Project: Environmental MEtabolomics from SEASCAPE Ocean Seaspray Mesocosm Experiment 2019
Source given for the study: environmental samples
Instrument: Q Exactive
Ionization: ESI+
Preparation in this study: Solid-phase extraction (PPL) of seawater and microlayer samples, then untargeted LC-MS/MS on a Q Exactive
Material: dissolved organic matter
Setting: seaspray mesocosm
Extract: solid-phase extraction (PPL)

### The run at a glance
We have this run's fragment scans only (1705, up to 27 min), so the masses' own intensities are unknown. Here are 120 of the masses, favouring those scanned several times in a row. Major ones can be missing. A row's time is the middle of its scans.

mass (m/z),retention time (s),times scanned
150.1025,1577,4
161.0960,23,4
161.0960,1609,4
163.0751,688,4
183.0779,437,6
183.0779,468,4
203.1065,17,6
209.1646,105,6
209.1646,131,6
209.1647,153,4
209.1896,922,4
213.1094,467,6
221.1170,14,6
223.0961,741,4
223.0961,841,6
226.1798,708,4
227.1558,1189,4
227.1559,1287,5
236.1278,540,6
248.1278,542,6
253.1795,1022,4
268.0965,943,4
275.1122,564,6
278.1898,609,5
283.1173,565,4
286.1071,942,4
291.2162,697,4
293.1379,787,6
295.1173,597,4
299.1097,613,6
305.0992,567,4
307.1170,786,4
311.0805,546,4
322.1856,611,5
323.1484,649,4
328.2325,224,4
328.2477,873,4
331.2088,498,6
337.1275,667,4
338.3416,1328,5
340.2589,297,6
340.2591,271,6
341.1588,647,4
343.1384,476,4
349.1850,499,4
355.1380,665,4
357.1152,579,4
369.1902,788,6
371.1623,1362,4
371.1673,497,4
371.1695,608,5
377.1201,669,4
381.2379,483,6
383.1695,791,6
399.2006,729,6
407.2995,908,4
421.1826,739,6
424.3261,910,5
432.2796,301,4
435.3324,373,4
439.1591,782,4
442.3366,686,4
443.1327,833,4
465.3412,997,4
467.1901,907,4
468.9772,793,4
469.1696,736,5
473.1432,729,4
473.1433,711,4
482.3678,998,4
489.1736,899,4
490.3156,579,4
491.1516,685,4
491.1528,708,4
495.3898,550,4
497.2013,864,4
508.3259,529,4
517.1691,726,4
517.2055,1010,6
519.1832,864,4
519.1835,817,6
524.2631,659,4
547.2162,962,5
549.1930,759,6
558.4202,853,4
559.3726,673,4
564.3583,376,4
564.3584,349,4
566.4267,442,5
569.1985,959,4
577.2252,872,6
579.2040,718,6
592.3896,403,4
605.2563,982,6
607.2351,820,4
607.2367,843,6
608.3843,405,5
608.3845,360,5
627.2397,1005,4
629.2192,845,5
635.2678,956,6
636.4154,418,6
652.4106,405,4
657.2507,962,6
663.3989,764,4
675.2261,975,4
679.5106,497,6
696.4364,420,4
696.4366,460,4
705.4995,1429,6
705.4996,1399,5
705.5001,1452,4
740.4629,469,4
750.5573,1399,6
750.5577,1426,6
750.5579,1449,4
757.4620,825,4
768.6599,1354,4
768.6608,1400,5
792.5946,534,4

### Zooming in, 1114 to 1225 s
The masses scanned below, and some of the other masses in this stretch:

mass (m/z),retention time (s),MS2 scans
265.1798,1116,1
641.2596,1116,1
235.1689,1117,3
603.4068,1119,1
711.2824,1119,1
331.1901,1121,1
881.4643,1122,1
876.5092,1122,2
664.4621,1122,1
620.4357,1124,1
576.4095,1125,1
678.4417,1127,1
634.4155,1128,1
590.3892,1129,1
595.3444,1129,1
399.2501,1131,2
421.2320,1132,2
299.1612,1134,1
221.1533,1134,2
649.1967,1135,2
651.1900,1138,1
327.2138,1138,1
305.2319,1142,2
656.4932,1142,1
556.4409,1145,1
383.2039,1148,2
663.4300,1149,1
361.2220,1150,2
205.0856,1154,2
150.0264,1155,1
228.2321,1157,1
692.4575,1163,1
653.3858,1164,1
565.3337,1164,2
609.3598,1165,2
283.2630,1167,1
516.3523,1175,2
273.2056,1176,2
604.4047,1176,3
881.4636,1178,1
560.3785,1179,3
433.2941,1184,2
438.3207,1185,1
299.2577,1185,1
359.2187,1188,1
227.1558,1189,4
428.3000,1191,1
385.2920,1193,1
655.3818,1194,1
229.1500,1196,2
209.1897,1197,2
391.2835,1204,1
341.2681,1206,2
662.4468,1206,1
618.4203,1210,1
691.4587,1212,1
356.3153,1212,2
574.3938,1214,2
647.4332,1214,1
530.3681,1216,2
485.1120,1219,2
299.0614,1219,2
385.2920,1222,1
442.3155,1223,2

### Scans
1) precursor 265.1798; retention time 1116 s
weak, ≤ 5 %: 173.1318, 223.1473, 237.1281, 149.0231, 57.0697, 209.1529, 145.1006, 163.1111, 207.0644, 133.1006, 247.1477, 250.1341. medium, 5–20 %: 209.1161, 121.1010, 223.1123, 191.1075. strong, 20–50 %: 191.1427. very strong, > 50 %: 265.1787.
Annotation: Ion formula C16H25O3+; adduct and structure open. Estimated probability 0.96.
Peak assignments: 265.1787: C16H25O3+ (precursor) | 209.1529: C13H21O2+ loss of C3H4O | 209.1161: C12H17O3+ loss of C4H8 | 191.1427: C13H19O+ loss of C3H6O2 | 173.1318: C13H17+ loss of C3H8O3 | 163.1111: C11H15O+ loss of C5H10O2 | 145.1006: C11H13+ loss of C5H12O3 | 133.1006: C10H13+ loss of C6H12O3 | 121.1010: C9H13+ loss of C7H12O3 | 57.0697: C4H9+
Chance of each structure for C16H24O3 [M+H]+: CCOC(=O)C(C)C=C1C(=O)C2(C)CCC1C2(C)C 0.07 | C=C1CCCC2C1(C)CCC(=O)C2(C)C(=O)OCC 0.05 | CCC(=O)OC(C)CC=C1C(C)=CC(=O)CC1(C)C (in silico) 0.04 | not listed 0.84

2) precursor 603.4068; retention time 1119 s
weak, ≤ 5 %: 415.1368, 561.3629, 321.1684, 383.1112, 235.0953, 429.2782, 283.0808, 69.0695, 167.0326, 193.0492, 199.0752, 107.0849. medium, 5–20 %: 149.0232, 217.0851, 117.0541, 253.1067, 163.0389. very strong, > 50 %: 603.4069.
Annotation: Ion formula C30H60NaO10+; adduct and structure open. Another ion of the same compound would help confirm this. Estimated probability 0.90.
Peak assignments: 603.4069: C30H60NaO10+ (precursor) | 321.1684: C18H25O5+ | 253.1067: C13H17O5+ | 235.0953: C13H15O4+ | 217.0851: C13H13O3+ | 199.0752: C13H11O2+ | 193.0492: C10H9O4+ | 163.0389: C9H7O3+ | 149.0232: C8H5O3+ | 117.0541: C5H9O3+ | 107.0849: C8H11+ | 69.0695: C5H9+

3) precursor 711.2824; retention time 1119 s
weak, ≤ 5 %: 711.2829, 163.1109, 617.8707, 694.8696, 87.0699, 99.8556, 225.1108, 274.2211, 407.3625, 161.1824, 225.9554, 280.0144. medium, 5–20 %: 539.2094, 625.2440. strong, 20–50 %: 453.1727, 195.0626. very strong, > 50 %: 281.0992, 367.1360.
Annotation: Ion formula C32H48NaO16+; adduct and structure open. Estimated probability 0.99.
Peak assignments: 711.2829: C32H48NaO16+ (precursor) | 625.2440: C28H42NaO14+ loss of C4H6O2 | 539.2094: C24H36NaO12+ loss of C8H12O4 | 453.1727: C20H30NaO10+ | 367.1360: C16H24NaO8+ | 281.0992: C12H18NaO6+ | 195.0626: C8H12NaO4+

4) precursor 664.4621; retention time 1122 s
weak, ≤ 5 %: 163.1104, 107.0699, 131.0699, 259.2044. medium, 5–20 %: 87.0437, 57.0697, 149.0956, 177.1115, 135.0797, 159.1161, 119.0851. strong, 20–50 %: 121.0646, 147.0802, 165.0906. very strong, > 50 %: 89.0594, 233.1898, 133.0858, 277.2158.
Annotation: Ion C34H66NO11+, likely [M+NH4]+ of C34H62O11; structure open. Estimated probability 0.96.
Peak assignments: 277.2158: C18H29O2+ | 259.2044: C18H27O+ | 233.1898: C16H25O+ | 177.1115: C8H17O4+ | 165.0906: C10H13O2+ | 159.1161: C12H15+ | 149.0956: C10H13O+ | 147.0802: C10H11O+ | 135.0797: C9H11O+ | 133.0858: C6H13O3+ | 131.0699: C6H11O3+ | 121.0646: C8H9O+ | 119.0851: C9H11+ | 107.0699: C4H11O3+ | 89.0594: C4H9O2+ | 87.0437: C4H7O2+ | 57.0697: C4H9+
Chance of each structure for C34H62O11 [M+NH4]+: Oxtoxynol-10, CC(C)(C)CC(C)(C)c1ccc(OCCOCCOCCOCCOCCOCCOCCOCCOCCOCCO)cc1 0.48 | CCCCCCCCc1ccc(OCCOCCOCCOCCOCCOCCOCCOCCOCCOCCO)cc1 0.10 | not listed 0.42

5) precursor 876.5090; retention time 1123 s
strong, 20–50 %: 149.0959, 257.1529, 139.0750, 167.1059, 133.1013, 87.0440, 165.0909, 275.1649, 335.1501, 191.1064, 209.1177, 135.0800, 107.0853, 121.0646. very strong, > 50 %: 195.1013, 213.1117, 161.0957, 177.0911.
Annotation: Ion formula C47H74NO14+; adduct and structure open. Estimated probability 1.00.
Peak assignments: 335.1501: C21H21NO3+• | 257.1529: C17H21O2+ | 213.1117: C11H17O4+ | 209.1177: C12H17O3+ | 195.1013: C11H15O3+ | 191.1064: C12H15O2+ | 177.0911: C11H13O2+ | 167.1059: C10H15O2+ | 165.0909: C10H13O2+ | 161.0957: C11H13O+ | 149.0959: C10H13O+ | 139.0750: C8H11O2+ | 135.0800: C9H11O+ | 133.1013: C10H13+ | 121.0646: C8H9O+ | 107.0853: C8H11+ | 87.0440: C4H7O2+

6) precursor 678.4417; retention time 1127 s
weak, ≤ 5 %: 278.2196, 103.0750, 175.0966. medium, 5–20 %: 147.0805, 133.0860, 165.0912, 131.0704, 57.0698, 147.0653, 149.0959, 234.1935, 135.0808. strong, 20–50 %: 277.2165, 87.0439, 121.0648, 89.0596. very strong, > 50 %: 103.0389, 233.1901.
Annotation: Ion C34H64NO12+, likely [M+NH4]+ of C34H60O12; structure open. Estimated probability 0.98.
Peak assignments: 277.2165: C18H29O2+ | 233.1901: C16H25O+ | 165.0912: C10H13O2+ | 149.0959: C10H13O+ | 147.0805: C10H11O+ | 147.0653: C6H11O4+ | 135.0808: C9H11O+ | 133.0860: C6H13O3+ | 131.0704: C6H11O3+ | 121.0648: C8H9O+ | 103.0750: C5H11O2+ | 103.0389: C4H7O3+ | 89.0596: C4H9O2+ | 87.0439: C4H7O2+ | 57.0698: C4H9+
Chance of each structure for C34H60O12 [M+NH4]+: CC(C)(C)CC(C)(C)c1ccc(OCCOCCOCCOCCOCCOCCOCCOCCOCCOCC(=O)O)cc1 (in silico) 0.13 | CCCCCCCCc1ccc(OCCOCCOCCOCCOCCOCCOCCOCCOCCOCC(=O)O)cc1 0.09 | not listed 0.78

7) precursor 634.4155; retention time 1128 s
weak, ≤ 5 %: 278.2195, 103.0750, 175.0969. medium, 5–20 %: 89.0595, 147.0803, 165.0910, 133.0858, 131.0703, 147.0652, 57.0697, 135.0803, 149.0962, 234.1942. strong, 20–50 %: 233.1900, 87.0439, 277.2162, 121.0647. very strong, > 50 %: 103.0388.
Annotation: Ion C32H60NO11+, likely [M+NH4]+ of C32H56O11; structure open. Estimated probability 0.98. Likely class: Benzene and substituted derivatives.
Peak assignments: 277.2162: C18H29O2+ | 233.1900: C16H25O+ | 175.0969: C8H15O4+ | 165.0910: C10H13O2+ | 149.0962: C10H13O+ | 147.0803: C10H11O+ | 147.0652: C6H11O4+ | 135.0803: C9H11O+ | 133.0858: C6H13O3+ | 131.0703: C6H11O3+ | 121.0647: C8H9O+ | 103.0750: C5H11O2+ | 103.0388: C4H7O3+ | 89.0595: C4H9O2+ | 87.0439: C4H7O2+ | 57.0697: C4H9+
Chance of each structure for C32H56O11 [M+NH4]+: CC(C)(C)CC(C)(C)c1ccc(OCCOCCOCCOCCOCCOCCOCCOCCOCC(=O)O)cc1 (in silico) 0.09 | CCCCCCCCc1ccccc1OCCOCCOCCOCCOCCOCCOCCOCCOCC(=O)O 0.06 | CCCCCCCCc1ccc(OCCOCCOCCOCCOCCOCCOCCOCCOCC(=O)O)cc1 0.03 | not listed 0.82

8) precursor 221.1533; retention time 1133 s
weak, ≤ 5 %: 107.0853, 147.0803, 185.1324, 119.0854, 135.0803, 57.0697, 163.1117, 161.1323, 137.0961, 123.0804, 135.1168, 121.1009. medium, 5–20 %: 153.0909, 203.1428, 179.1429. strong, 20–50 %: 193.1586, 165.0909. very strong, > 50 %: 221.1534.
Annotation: Ion formula C14H21O2+; adduct and structure open. Estimated probability 1.00.
Peak assignments: 221.1534: C14H21O2+ (precursor) | 203.1428: C14H19O+ loss of H2O | 193.1586: C13H21O+ loss of CO | 185.1324: C14H17+ loss of 2 H2O | 179.1429: C12H19O+ loss of C2H2O | 165.0909: C10H13O2+ loss of C4H8 | 163.1117: C11H15O+ loss of C3H6O | 161.1323: C12H17+ loss of C2H4O2 | 153.0909: C9H13O2+ loss of C5H8 | 147.0803: C10H11O+ loss of C4H10O | 137.0961: C9H13O+ loss of C5H8O | 135.1168: C10H15+ loss of C4H6O2 | 135.0803: C9H11O+ loss of C5H10O | 123.0804: C8H11O+ loss of C6H10O | 121.1009: C9H13+ loss of C5H8O2 | 119.0854: C9H11+ loss of C5H10O2 | 107.0853: C8H11+ loss of C6H10O2 | 57.0697: C4H9+ loss of C10H12O2

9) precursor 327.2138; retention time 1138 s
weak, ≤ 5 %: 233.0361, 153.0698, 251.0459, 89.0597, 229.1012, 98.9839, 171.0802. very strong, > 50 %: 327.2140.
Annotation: Ion formula C16H32NaO5+; adduct and structure open. Another ion of the same compound would help confirm this.

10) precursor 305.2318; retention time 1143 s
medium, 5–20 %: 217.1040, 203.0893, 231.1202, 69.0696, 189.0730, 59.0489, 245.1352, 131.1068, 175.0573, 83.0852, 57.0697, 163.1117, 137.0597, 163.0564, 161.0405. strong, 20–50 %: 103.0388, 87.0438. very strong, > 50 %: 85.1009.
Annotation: Ion C16H33O5+, likely [M+H]+ of C16H32O5; structure open. Estimated probability 0.94. Likely class: Carboxylic acids and derivatives.
Peak assignments: 163.1117: C11H15O+ | 137.0597: C8H9O2+ | 131.1068: C7H15O2+ loss of C9H18O3 | 103.0388: C4H7O3+ | 87.0438: C4H7O2+ | 85.1009: C6H13+ | 83.0852: C6H11+ | 69.0696: C5H9+ | 59.0489: C3H7O+ | 57.0697: C4H9+

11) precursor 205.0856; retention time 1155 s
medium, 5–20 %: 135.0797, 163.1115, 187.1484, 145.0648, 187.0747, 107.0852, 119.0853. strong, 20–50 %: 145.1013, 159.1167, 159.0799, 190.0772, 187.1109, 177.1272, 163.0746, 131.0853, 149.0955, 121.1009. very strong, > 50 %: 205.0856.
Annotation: Ion formula C12H13O3+; adduct and structure open. Estimated probability 0.99.
Peak assignments: 205.0856: C12H13O3+ (precursor) | 187.0747: C12H11O2+ loss of H2O | 163.0746: C10H11O2+ loss of C2H2O | 159.0799: C11H11O+ loss of CH2O2 | 149.0955: C10H13O+ loss of C2O2 | 145.0648: C10H9O+ loss of C2H4O2 | 135.0797: C9H11O+ loss of C3H2O2 | 131.0853: C10H11+ loss of C2H2O3 | 121.1009: C9H13+ loss of C3O3 | 119.0853: C9H11+ loss of C3H2O3 | 107.0852: C8H11+ loss of C4H2O3

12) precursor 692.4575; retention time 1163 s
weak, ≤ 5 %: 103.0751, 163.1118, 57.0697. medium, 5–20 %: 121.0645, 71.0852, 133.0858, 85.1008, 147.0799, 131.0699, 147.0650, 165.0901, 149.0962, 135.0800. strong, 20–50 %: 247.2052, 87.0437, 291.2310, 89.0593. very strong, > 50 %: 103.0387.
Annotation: Tentatively CCCCCCCCCc1ccc(OCCOCCOCCOCCOCCOCCOCCOCCOCCOCC(=O)O)cc1 or a related isomer (C35H62O12, [M+NH4]+). Estimated probability 0.53.
Peak assignments: 291.2310: C19H31O2+ | 247.2052: C17H27O+ | 165.0901: C10H13O2+ | 163.1118: C11H15O+ | 149.0962: C10H13O+ | 147.0799: C10H11O+ | 147.0650: C6H11O4+ | 135.0800: C9H11O+ | 133.0858: C6H13O3+ | 131.0699: C6H11O3+ | 121.0645: C8H9O+ | 103.0751: C5H11O2+ | 103.0387: C4H7O3+ | 89.0593: C4H9O2+ | 87.0437: C4H7O2+ | 85.1008: C6H13+ | 71.0852: C5H11+
Chance of each structure for C35H62O12 [M+NH4]+: CCCCCCCCCc1ccc(OCCOCCOCCOCCOCCOCCOCCOCCOCCOCC(=O)O)cc1 0.42 | CCC(C)CCC(CC)c1ccc(OCCOCCOCCOCCOCCOCCOCCOCCOCCOCC(=O)O)cc1 0.06 | not listed 0.52

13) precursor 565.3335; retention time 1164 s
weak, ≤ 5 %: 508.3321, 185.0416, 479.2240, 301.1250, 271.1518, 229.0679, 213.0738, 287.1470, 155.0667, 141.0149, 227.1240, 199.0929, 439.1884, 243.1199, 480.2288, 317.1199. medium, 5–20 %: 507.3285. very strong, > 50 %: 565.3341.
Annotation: Ion C29H50NaO9+, likely [M+Na]+ of C29H50O9; structure open. Estimated probability 0.99.
Peak assignments: 565.3341: C29H50NaO9+ (precursor) | 507.3285: C27H48NaO7+ loss of C2H2O2 | 479.2240: C23H36NaO9+ loss of C6H14 | 317.1199: C12H22NaO8+ | 301.1250: C12H22NaO7+ | 287.1470: C12H24NaO6+ | 271.1518: C12H24NaO5+ | 243.1199: C10H20NaO5+ | 229.0679: C8H14NaO6+ | 227.1240: C10H20NaO4+ | 213.0738: C8H14NaO5+ | 199.0929: C8H16NaO4+ | 185.0416: C6H10NaO5+ | 155.0667: C6H12NaO3+ | 141.0149: C4H6NaO4+
Chance of each structure for C29H50O9 [M+Na]+: CCCCCCC(C)(C)c1ccc(OCCOCCOCCOCCOCCOCCOCC(=O)O)cc1 (in silico) 0.09 | CCC(C)CCC(CC)c1ccc(OCCOCCOCCOCCOCCOCCOCC(=O)O)cc1 0.05 | not listed 0.86

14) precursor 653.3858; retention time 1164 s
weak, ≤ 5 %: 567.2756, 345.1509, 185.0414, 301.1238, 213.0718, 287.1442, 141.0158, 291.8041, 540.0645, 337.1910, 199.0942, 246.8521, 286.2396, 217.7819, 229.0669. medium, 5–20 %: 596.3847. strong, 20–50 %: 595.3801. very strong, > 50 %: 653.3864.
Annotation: Ion formula probably C33H58NaO11+. Estimated probability 0.65.
Peak assignments: 653.3864: C33H58NaO11+ (precursor) | 595.3801: C31H56NaO9+ loss of C2H2O2 | 567.2756: C27H44NaO11+ loss of C6H14 | 345.1509: C14H26NaO8+ | 185.0414: C6H10NaO5+ | 141.0158: C4H6NaO4+
Chance of each structure for C33H58O11 [M+Na]+: CCCCCCCCCc1ccc(OCCOCCOCCOCCOCCOCCOCCOCCOCC(=O)O)cc1 (in silico) 0.11 | not listed 0.89

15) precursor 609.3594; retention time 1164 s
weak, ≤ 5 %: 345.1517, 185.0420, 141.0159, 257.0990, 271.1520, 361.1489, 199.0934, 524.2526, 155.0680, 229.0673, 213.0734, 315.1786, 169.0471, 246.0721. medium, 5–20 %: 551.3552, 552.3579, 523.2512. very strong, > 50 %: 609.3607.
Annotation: Ion C31H54NaO10+, likely [M+Na]+ of C31H54O10; structure open. Estimated probability 0.93.
Peak assignments: 609.3607: C31H54NaO10+ (precursor) | 523.2512: C25H40NaO10+ loss of C6H14 | 361.1489: C16H25O9+ | 345.1517: C14H26NaO8+ | 271.1520: C12H24NaO5+ | 257.0990: C10H18NaO6+ | 229.0673: C8H14NaO6+ | 213.0734: C8H14NaO5+ | 199.0934: C8H16NaO4+ | 185.0420: C6H10NaO5+ | 155.0680: C6H12NaO3+ | 141.0159: C4H6NaO4+
Chance of each structure for C31H54O10 [M+Na]+: CCCCCCCCCc1ccc(OCCOCCOCCOCCOCCOCCOCCOCC(=O)O)cc1 0.24 | CCC(C)CCC(CC)c1ccc(OCCOCCOCCOCCOCCOCCOCCOCC(=O)O)cc1 0.05 | CCC(C)(C)CC(C)(C)c1ccc(OCCOCCOCCOCCOCCOCCOCCOCC(=O)O)cc1 (in silico) 0.04 | CCCCCCC(C)(C)c1ccc(OCCOCCOCCOCCOCCOCCOCCOCC(=O)O)cc1 (in silico) 0.03 | not listed 0.64

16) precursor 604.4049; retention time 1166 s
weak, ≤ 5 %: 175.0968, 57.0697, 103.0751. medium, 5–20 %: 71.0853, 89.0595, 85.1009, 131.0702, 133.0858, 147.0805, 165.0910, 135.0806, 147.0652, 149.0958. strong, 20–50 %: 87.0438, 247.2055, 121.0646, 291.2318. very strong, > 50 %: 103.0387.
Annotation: Tentatively CCCCCCCCCc1ccc(OCCOCCOCCOCCOCCOCCOCCOCC(=O)O)cc1 or a related isomer (C31H54O10, [M+NH4]+). Estimated probability 0.52. Likely class: Phenol ethers.
Peak assignments: 291.2318: C19H31O2+ | 247.2055: C17H27O+ | 175.0968: C8H15O4+ | 165.0910: C10H13O2+ | 149.0958: C10H13O+ | 147.0805: C10H11O+ | 147.0652: C6H11O4+ | 135.0806: C9H11O+ | 133.0858: C6H13O3+ | 131.0702: C6H11O3+ | 121.0646: C8H9O+ | 103.0387: C4H7O3+ | 89.0595: C4H9O2+ | 87.0438: C4H7O2+ | 85.1009: C6H13+ | 71.0853: C5H11+
Chance of each structure for C31H54O10 [M+NH4]+: CCCCCCCCCc1ccc(OCCOCCOCCOCCOCCOCCOCCOCC(=O)O)cc1 0.39 | CCC(C)CCC(CC)c1ccc(OCCOCCOCCOCCOCCOCCOCCOCC(=O)O)cc1 0.05 | CCCCCCC(C)(C)c1ccc(OCCOCCOCCOCCOCCOCCOCCOCC(=O)O)cc1 (in silico) 0.03 | not listed 0.53

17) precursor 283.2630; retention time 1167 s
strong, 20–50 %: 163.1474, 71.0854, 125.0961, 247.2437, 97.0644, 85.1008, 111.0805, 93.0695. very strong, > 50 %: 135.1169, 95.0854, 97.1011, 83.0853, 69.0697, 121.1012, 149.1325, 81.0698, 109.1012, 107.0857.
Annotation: Ion formula C18H35O2+; adduct and structure open. Estimated probability 1.00.
Peak assignments: 149.1325: C11H17+ | 135.1169: C10H15+ | 125.0961: C8H13O+ loss of C10H22O | 121.1012: C9H13+ | 111.0805: C7H11O+ loss of C11H24O | 109.1012: C8H13+ loss of C10H22O2 | 107.0857: C8H11+ | 97.1011: C7H13+ loss of C11H22O2 | 97.0644: C6H9O+ loss of C12H26O | 95.0854: C7H11+ loss of C11H24O2 | 93.0695: C7H9+ | 85.1008: C6H13+ loss of C12H22O2 | 83.0853: C6H11+ | 81.0698: C6H9+ | 71.0854: C5H11+ | 69.0697: C5H9+

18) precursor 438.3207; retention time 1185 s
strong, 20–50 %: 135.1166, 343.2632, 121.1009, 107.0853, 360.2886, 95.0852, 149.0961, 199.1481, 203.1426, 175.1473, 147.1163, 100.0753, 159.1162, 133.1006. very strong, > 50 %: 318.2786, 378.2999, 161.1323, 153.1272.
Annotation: Ion formula C25H44NO5+; adduct and structure open. Estimated probability 0.99.
Peak assignments: 378.2999: C23H40NO3+ loss of C2H4O2 | 360.2886: C23H38NO2+ loss of C2H6O3 | 343.2632: C23H35O2+ | 318.2786: C21H36NO+ loss of C4H8O4 | 203.1426: C14H19O+ | 199.1481: C15H19+ | 175.1473: C13H19+ | 161.1323: C12H17+ | 159.1162: C12H15+ | 153.1272: C10H17O+ | 149.0961: C10H13O+ | 147.1163: C11H15+ | 135.1166: C10H15+ | 133.1006: C10H13+ | 121.1009: C9H13+ | 107.0853: C8H11+ | 100.0753: C5H10NO+ | 95.0852: C7H11+

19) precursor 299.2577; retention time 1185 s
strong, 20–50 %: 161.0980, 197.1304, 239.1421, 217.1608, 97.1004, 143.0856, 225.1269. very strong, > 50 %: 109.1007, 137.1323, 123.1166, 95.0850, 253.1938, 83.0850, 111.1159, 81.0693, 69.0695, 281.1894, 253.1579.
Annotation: Ion formula C18H35O3+; adduct and structure open.

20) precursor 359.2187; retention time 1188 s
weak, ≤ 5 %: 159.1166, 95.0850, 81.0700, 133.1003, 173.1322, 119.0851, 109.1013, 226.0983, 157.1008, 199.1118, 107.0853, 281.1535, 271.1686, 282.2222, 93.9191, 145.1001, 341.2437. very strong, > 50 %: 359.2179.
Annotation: Ion formula probably C20H32NaO4+. Estimated probability 0.86.
Peak assignments: 359.2179: C20H32NaO4+ (precursor) | 271.1686: C18H23O2+ | 173.1322: C13H17+ loss of C7H15NaO4 | 159.1166: C12H15+ | 157.1008: C12H13+ | 145.1001: C11H13+ | 133.1003: C10H13+ | 119.0851: C9H11+ | 109.1013: C8H13+ | 107.0853: C8H11+ | 95.0850: C7H11+ | 81.0700: C6H9+

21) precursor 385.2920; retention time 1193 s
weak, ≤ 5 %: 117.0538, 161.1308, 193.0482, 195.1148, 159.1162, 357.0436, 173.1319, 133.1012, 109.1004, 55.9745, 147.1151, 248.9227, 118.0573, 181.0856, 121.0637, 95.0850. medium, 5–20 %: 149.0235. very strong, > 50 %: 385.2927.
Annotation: Ion formula C20H42NaO5+; adduct and structure open. Another ion of the same compound would help confirm this.

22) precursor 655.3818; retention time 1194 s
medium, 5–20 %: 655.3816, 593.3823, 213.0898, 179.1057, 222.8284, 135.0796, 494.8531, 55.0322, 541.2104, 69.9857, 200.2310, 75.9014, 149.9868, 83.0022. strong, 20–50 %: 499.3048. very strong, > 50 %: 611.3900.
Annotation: Ion formula probably C36H56NaO9+. Estimated probability 0.79.
Peak assignments: 655.3816: C36H56NaO9+ (precursor) | 611.3900: C35H56NaO7+ loss of CO2 | 499.3048: C30H43O6+ loss of C6H13NaO3 | 213.0898: C14H13O2+ | 179.1057: C11H15O2+ | 135.0796: C9H11O+

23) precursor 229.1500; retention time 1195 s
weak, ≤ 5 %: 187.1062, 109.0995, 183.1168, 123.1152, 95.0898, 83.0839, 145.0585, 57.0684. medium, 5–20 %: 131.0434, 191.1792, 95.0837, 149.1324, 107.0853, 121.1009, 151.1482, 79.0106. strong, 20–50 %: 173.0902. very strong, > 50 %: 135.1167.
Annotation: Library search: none. No confident formula. Small ions: 151.1482 C11H19+.

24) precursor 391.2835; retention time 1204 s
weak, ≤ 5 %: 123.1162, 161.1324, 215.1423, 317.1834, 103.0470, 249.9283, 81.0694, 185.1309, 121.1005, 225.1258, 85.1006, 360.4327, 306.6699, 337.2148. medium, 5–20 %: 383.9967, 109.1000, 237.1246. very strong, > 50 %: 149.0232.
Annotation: Ion formula C24H39O4+; adduct and structure open. Estimated probability 0.98. Likely class: Benzene and substituted derivatives.
Peak assignments: 215.1423: C15H19O+ loss of C9H20O3 | 161.1324: C12H17+ | 149.0232: C8H5O3+ | 123.1162: C9H15+ | 121.1005: C9H13+ | 81.0694: C6H9+
Chance of each structure for C24H40O5 [M+H-H2O]+: Butaprost, CCCC1(C(O)CC=CC2C(O)CC(=O)C2CCCCCCC(=O)OC)CCC1 0.26 | not listed 0.74

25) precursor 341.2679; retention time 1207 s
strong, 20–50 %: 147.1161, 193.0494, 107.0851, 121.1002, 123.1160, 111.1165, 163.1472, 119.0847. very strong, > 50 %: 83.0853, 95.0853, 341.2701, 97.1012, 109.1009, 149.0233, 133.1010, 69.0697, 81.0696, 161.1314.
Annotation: Ion C20H37O4+, likely [M+H]+ of C20H36O4; structure open. Estimated probability 0.92.
Peak assignments: 341.2701: C20H37O4+ (precursor) | 163.1472: C12H19+ loss of C8H18O4 | 161.1314: C12H17+ | 147.1161: C11H15+ | 133.1010: C10H13+ | 123.1160: C9H15+ | 121.1002: C9H13+ | 119.0847: C9H11+ | 111.1165: C8H15+ | 109.1009: C8H13+ | 107.0851: C8H11+ | 97.1012: C7H13+ | 95.0853: C7H11+ | 83.0853: C6H11+ | 81.0696: C6H9+ | 69.0697: C5H9+
Chance of each structure for C20H36O4 [M+H]+: [(E)-16-acetyloxyhexadec-8-enyl] acetate, CC(=O)OCCCCCCCC=CCCCCCCCOC(C)=O 0.15 | not listed 0.85

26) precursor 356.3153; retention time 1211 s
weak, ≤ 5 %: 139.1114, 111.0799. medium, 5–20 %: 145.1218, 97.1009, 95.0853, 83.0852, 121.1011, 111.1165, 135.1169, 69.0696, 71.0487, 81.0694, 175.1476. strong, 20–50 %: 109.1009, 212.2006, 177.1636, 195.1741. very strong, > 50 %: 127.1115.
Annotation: Ion formula C21H42NO3+; adduct and structure open. Estimated probability 0.94.
Peak assignments: 212.2006: C13H26NO+ loss of C8H16O2 | 195.1741: C13H23O+ loss of C8H19NO2 | 177.1636: C13H21+ | 175.1476: C13H19+ | 145.1218: C8H17O2+ | 139.1114: C9H15O+ | 135.1169: C10H15+ | 127.1115: C8H15O+ | 121.1011: C9H13+ | 111.1165: C8H15+ | 111.0799: C7H11O+ | 109.1009: C8H13+ | 97.1009: C7H13+ | 95.0853: C7H11+ | 83.0852: C6H11+ | 81.0694: C6H9+ | 71.0487: C4H7O+ | 69.0696: C5H9+

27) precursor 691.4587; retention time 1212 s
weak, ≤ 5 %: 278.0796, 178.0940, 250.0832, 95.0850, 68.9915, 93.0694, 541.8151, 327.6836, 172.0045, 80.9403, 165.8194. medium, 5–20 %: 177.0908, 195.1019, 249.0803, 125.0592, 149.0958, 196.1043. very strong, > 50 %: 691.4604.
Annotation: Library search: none. No confident formula. Small ions: 149.0958 C10H13O+, 125.0592 C7H9O2+, 95.0850 C7H11+, 93.0694 C7H9+.

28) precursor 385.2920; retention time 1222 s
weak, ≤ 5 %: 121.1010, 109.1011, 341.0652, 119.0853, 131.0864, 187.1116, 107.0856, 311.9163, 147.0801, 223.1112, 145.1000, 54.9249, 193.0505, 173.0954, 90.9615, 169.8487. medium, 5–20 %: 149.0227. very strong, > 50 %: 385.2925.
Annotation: Ion formula C20H42NaO5+; adduct and structure open. Another ion of the same compound would help confirm this.

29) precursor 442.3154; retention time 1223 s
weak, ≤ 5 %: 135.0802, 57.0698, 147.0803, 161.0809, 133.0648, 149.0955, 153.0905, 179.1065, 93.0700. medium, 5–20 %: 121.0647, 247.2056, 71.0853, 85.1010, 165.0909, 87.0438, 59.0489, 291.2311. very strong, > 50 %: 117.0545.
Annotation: Ion formula C24H44NO6+; adduct and structure open. Estimated probability 1.00. Likely class: Phenol ethers.
Peak assignments: 291.2311: C19H31O2+ loss of C5H13NO4 | 247.2056: C17H27O+ loss of C7H17NO5 | 165.0909: C10H13O2+ | 135.0802: C9H11O+ | 121.0647: C8H9O+ | 117.0545: C5H9O3+ | 87.0438: C4H7O2+ | 85.1010: C6H13+ | 71.0853: C5H11+ | 59.0489: C3H7O+

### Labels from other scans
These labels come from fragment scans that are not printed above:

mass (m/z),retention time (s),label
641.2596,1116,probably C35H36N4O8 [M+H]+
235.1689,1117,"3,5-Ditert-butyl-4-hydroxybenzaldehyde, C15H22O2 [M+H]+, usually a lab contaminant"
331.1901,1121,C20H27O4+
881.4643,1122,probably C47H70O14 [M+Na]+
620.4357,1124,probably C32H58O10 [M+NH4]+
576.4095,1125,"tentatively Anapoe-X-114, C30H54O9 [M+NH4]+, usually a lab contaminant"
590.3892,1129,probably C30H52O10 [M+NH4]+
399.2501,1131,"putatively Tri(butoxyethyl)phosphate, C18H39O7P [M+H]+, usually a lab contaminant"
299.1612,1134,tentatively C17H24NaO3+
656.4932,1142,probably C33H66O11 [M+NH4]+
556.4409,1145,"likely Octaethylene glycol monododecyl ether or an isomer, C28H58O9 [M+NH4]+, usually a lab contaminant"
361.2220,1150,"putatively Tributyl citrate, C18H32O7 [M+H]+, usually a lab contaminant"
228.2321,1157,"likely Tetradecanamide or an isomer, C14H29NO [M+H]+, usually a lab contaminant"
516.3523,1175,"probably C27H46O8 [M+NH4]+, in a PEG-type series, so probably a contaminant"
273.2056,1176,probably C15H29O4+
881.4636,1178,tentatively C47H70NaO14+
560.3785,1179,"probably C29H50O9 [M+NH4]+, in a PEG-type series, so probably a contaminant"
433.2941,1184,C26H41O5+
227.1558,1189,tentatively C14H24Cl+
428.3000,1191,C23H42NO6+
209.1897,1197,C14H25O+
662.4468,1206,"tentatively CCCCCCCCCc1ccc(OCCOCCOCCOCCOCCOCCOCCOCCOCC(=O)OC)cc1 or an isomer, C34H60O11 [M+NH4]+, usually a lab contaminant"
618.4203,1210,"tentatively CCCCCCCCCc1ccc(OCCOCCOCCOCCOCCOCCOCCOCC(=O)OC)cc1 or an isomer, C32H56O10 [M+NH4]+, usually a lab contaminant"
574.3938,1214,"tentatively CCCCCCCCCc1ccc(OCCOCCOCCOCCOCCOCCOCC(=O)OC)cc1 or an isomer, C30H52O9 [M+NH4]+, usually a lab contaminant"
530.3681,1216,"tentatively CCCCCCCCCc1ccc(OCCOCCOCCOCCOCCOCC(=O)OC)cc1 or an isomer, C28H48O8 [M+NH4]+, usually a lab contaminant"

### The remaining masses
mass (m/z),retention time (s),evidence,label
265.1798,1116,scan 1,C16H25O3+
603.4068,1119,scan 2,probably C30H60NaO10+
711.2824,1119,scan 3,C32H48NaO16+
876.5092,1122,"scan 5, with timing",probably [M+NH4]+ of the molecule that gives 881.4643 (C47H70O14)
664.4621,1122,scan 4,probably C34H62O11 [M+NH4]+
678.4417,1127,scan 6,probably C34H60O12 [M+NH4]+
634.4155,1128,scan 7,probably C32H56O11 [M+NH4]+
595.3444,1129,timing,probably [M+Na]+ of the molecule that gives 590.3892 (C30H52O10)
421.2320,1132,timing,"probably [M+Na]+ of the molecule that gives 399.2501 (putatively Tri(butoxyethyl)phosphate), usually a lab contaminant"
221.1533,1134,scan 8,C14H21O2+
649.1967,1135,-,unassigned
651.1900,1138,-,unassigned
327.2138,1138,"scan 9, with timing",probably [M+Na]+ of the molecule that gives 305.2319 (C16H32O5)
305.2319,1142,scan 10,probably C16H32O5 [M+H]+
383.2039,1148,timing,"probably [M+Na]+ of the molecule that gives 361.2220 (putatively Tributyl citrate), usually a lab contaminant"
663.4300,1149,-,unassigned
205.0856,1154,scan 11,C12H13O3+
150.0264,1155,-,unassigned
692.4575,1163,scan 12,"tentatively CCCCCCCCCc1ccc(OCCOCCOCCOCCOCCOCCOCCOCCOCCOCC(=O)O)cc1 or an isomer, C35H62O12 [M+NH4]+, usually a lab contaminant"
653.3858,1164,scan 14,tentatively C33H58NaO11+
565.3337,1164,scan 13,probably C29H50O9 [M+Na]+
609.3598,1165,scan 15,probably C31H54O10 [M+Na]+
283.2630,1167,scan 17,C18H35O2+
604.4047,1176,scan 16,"tentatively CCCCCCCCCc1ccc(OCCOCCOCCOCCOCCOCCOCCOCC(=O)O)cc1 or an isomer, C31H54O10 [M+NH4]+, usually a lab contaminant"
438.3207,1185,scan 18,C25H44NO5+
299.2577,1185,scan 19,probably C18H35O3+
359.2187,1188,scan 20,tentatively C20H32NaO4+
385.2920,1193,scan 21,probably C20H42NaO5+
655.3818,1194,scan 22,tentatively C36H56NaO9+
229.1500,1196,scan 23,unassigned
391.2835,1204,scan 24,C24H39O4+
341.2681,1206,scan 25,probably C20H36O4 [M+H]+
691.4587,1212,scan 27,unassigned
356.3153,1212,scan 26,C21H42NO3+
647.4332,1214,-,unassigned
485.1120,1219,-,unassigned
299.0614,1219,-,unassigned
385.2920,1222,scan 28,probably C20H42NaO5+
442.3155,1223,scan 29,C24H44NO6+

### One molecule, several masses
- At 1122 s, 2 masses probably come from one molecule, C47H70O14: 881.4643 [M+Na]+ and 876.5092 [M+NH4]+.
- At 1129 s, 2 masses probably come from one molecule, C30H52O10: 590.3892 [M+NH4]+ and 595.3444 [M+Na]+.
- At 1131 s, 2 masses probably come from one molecule, putatively Tri(butoxyethyl)phosphate (C18H39O7P), usually a lab contaminant: 399.2501 [M+H]+ and 421.2320 [M+Na]+.
- At 1142 s, 2 masses probably come from one molecule, C16H32O5: 305.2319 [M+H]+ and 327.2138 [M+Na]+.
- At 1150 s, 2 masses probably come from one molecule, putatively Tributyl citrate (C18H32O7), usually a lab contaminant: 361.2220 [M+H]+ and 383.2039 [M+Na]+.